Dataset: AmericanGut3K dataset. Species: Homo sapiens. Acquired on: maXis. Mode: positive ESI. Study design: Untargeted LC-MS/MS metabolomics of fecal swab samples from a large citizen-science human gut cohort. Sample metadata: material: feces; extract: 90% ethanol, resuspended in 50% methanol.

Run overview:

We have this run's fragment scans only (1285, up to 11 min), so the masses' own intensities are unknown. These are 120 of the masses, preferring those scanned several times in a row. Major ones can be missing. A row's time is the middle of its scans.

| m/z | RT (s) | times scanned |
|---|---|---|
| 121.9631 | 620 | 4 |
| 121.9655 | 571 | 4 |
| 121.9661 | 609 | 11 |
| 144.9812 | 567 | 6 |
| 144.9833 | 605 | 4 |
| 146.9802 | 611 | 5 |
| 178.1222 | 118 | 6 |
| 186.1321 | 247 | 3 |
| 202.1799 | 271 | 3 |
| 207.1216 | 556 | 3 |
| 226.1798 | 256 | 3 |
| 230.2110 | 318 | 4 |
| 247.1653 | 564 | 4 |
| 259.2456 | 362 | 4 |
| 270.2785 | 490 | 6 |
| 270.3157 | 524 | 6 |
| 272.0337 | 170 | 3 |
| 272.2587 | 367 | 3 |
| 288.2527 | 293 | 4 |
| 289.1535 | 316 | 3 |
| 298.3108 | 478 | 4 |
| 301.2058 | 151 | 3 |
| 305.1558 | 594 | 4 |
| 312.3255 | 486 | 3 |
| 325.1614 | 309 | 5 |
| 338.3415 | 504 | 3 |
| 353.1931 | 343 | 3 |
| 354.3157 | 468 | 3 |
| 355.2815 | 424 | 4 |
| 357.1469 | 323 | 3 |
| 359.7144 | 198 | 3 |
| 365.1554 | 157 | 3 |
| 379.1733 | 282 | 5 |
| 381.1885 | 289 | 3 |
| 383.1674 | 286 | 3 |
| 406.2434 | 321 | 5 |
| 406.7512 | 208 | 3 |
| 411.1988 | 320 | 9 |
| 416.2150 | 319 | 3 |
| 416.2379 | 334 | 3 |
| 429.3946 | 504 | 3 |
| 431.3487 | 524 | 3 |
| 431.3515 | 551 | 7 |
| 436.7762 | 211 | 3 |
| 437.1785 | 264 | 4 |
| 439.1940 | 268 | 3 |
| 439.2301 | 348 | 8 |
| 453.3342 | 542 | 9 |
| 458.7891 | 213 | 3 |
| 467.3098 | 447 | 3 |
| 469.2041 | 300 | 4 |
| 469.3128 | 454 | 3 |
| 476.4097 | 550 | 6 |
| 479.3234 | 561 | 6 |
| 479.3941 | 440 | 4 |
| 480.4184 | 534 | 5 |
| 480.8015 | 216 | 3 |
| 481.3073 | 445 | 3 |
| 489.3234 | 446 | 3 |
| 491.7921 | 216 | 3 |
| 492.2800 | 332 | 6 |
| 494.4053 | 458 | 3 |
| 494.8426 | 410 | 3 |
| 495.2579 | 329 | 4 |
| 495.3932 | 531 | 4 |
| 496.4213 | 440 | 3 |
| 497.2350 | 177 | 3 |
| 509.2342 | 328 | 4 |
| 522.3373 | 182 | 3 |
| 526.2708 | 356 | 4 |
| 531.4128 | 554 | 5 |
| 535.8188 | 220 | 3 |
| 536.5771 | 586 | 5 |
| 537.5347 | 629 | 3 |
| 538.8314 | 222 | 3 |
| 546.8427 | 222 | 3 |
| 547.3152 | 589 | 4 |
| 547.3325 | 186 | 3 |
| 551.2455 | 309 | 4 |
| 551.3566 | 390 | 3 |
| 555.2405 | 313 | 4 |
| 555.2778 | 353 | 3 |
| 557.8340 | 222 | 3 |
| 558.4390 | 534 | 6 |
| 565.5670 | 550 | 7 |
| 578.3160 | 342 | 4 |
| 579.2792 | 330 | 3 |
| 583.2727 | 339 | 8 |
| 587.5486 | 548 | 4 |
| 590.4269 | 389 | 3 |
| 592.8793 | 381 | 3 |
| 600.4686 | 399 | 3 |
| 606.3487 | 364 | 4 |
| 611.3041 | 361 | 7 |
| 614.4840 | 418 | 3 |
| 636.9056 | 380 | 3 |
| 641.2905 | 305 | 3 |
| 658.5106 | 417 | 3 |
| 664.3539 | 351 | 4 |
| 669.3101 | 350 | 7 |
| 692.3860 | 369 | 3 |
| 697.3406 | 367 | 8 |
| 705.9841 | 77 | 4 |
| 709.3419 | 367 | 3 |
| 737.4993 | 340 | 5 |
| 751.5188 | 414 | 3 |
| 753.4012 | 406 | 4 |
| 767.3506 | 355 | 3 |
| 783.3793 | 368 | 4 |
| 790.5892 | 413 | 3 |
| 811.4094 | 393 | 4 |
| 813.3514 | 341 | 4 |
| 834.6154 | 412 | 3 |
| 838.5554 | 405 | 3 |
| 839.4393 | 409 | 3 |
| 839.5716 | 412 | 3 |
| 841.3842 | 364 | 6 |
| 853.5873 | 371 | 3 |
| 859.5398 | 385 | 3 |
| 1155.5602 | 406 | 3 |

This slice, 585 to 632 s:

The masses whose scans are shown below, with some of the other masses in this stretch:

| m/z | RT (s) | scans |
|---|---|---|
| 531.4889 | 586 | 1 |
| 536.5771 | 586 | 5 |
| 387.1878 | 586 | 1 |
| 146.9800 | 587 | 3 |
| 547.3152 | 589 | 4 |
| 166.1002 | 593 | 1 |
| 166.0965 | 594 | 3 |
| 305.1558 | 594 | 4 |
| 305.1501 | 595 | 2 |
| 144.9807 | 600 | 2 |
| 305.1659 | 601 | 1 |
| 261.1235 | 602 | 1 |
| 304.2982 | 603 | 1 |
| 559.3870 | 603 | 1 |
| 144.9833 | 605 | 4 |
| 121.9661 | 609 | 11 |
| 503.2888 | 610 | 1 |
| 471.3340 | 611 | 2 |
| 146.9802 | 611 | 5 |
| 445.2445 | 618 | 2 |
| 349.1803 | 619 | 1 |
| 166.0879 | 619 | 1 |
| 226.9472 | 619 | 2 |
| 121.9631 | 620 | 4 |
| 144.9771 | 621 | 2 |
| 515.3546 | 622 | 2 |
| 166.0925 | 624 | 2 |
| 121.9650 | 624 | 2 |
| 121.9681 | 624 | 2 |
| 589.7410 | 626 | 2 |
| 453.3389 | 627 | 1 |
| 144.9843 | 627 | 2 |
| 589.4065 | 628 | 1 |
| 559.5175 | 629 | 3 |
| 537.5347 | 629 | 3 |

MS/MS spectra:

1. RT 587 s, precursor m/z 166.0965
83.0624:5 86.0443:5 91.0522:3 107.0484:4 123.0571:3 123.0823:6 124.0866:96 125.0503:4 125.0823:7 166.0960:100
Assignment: Likely formula C8H11N3O ([M+H]+, ion C8H12N3O+). This scan alone may not settle the call.
Peak assignments: 166.0960 = C8H12N3O+ (precursor); 124.0866 = C6H10N3+; 107.0484 = C7H7O+
Possible structures for C8H11N3O [M+H]+ (probability): N-(2,5-dimethylpyrimidin-4-yl)acetamide, CC(=O)Nc1nc(C)ncc1C (in silico) 7%; CC(=O)Nc1cnc(C)nc1C (in silico) 3%; CC(=O)Nc1nc(C)cnc1C (in silico) 3%; other 87%

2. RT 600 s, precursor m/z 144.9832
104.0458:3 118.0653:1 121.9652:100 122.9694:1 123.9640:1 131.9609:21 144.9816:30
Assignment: Tentative composition C5H2N2NaS+. The call may need more than this one scan. Much of the strong signal is not assigned to this ion.

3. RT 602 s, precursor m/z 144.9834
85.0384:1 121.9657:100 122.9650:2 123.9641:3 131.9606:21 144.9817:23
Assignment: Tentative composition C5H2N2NaS+. The call may need more than this one scan. Much of the strong signal is not assigned to this ion.

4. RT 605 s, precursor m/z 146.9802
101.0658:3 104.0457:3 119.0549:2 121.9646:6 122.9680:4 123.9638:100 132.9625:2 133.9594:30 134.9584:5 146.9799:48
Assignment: Likely inorganic or metal-containing ion.

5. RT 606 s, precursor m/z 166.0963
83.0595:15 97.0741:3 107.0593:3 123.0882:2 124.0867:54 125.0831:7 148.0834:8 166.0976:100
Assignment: Likely formula C8H11N3O ([M+H]+, ion C8H12N3O+).
Peak assignments: 166.0976 = C8H12N3O+ (precursor); 124.0867 = C6H10N3+; 107.0593 = C6H7N2+; 83.0595 = C4H7N2+
Possible structures for C8H11N3O [M+H]+ (probability): N-(2,5-dimethylpyrimidin-4-yl)acetamide, CC(=O)Nc1nc(C)ncc1C (in silico) 9%; CC(=O)Nc1cnc(C)nc1C (in silico) 4%; CC(=O)Nc1nc(C)cnc1C (in silico) 4%; other 83%

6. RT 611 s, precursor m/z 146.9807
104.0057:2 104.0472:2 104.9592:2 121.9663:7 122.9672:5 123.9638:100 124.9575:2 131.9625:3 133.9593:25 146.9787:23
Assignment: Likely inorganic or metal-containing ion.

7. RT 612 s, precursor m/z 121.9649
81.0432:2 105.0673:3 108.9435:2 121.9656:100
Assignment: Likely inorganic or metal-containing ion. This scan alone may not settle the call.

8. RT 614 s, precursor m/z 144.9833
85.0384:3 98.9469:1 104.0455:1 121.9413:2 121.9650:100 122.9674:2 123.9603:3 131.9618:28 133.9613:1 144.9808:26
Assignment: Tentative composition C5H2N2NaS+. This scan alone may not settle the call. Much of the strong signal is not assigned to this ion.

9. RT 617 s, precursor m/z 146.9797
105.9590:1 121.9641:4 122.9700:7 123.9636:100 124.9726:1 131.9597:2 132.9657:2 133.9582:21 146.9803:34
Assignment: Likely inorganic or metal-containing ion.

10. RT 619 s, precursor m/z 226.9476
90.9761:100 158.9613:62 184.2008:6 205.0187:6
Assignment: Likely inorganic or metal-containing ion. This scan alone may not settle the call.

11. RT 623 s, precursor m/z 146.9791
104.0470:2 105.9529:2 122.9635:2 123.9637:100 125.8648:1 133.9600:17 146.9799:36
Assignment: Likely inorganic or metal-containing ion.

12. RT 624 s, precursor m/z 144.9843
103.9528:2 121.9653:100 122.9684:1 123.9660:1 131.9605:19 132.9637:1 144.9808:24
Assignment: Likely inorganic or metal-containing ion.

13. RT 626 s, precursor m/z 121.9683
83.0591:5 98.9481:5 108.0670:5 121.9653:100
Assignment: Likely inorganic or metal-containing ion. This scan alone may not settle the call.

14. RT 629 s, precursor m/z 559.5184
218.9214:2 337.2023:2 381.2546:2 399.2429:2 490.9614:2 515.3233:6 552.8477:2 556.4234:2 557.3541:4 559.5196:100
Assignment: Tentative composition C34H68N2NaO2+. This ion alone may not settle the call.

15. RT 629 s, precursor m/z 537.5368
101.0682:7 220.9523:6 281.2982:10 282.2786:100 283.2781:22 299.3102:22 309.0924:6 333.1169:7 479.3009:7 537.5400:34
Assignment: Tentative composition C34H69N2O2+.
Peak assignments: 537.5400 = C34H69N2O2+ (precursor); 282.2786 = C18H36NO+
Possible structures for C34H68N2O2 [M+H]+ (probability): N-[2-(hexadecanoylamino)ethyl]hexadecanamide, CCCCCCCCCCCCCCCC(=O)NCCNC(=O)CCCCCCCCCCCCCCC 38%; 2-hexyl-N-[2-(2-hexyldecanoylamino)ethyl]decanamide, CCCCCCCCC(CCCCCC)C(=O)NCCNC(=O)C(CCCCCC)CCCCCCCC 3%; other 59%

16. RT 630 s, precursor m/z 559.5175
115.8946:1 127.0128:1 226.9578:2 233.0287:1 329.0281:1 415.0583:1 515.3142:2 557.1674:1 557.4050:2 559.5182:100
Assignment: Tentative composition C34H68N2NaO2+. This ion alone may not settle the call.

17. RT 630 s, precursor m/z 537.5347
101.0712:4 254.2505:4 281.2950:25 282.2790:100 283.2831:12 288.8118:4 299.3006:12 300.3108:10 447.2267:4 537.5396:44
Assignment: [M+H]+ of C34H68N2O2; a weak lead is N-[2-(hexadecanoylamino)ethyl]hexadecanamide, CCCCCCCCCCCCCCCC(=O)NCCNC(=O)CCCCCCCCCCCCCCC or something close to it. This scan alone may not settle the call.
Peak assignments: 537.5396 = C34H69N2O2+ (precursor); 282.2790 = C18H36NO+; 281.2950 = C18H37N2+

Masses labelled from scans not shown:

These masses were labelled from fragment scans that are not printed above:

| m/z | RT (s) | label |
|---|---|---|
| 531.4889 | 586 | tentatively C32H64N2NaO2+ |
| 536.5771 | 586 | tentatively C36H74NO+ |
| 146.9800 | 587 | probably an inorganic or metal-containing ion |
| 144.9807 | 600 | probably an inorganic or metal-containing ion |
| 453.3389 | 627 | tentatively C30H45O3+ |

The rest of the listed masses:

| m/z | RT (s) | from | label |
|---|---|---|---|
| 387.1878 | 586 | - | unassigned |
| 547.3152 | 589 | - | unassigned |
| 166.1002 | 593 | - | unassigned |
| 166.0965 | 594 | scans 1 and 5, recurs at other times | probably C8H11N3O [M+H]+ (perhaps background, or a peak's tail) |
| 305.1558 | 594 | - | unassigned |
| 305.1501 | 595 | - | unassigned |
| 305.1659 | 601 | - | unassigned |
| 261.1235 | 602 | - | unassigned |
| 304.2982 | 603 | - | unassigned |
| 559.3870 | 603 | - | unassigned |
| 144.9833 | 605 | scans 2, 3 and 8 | tentatively C5H2N2NaS+ (the spectrum may be mixed) |
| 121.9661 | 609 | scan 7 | probably an inorganic or metal-containing ion |
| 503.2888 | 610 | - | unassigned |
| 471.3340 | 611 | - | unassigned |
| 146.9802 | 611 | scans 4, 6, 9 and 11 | probably an inorganic or metal-containing ion |
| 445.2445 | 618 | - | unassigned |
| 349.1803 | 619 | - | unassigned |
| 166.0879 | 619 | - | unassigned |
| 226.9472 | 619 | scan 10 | probably an inorganic or metal-containing ion |
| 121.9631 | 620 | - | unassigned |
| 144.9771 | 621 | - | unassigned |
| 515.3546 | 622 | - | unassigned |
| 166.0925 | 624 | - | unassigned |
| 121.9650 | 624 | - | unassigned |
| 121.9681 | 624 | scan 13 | probably an inorganic or metal-containing ion |
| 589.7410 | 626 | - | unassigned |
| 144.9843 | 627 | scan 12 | probably an inorganic or metal-containing ion |
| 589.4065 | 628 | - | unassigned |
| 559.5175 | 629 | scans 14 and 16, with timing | probably [M+Na]+ of the molecule that gives 537.5347 (tentatively N-[2-(hexadecanoylamino)ethyl]hexadecanamide or an isomer), usually a lab contaminant |
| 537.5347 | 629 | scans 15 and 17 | tentatively N-[2-(hexadecanoylamino)ethyl]hexadecanamide or an isomer, C34H68N2O2 [M+H]+, usually a lab contaminant |

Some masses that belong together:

- At 629 s, 2 masses probably come from one molecule, tentatively N-[2-(hexadecanoylamino)ethyl]hexadecanamide or an isomer (C34H68N2O2), usually a lab contaminant: 537.5347 [M+H]+ and 559.5175 [M+Na]+.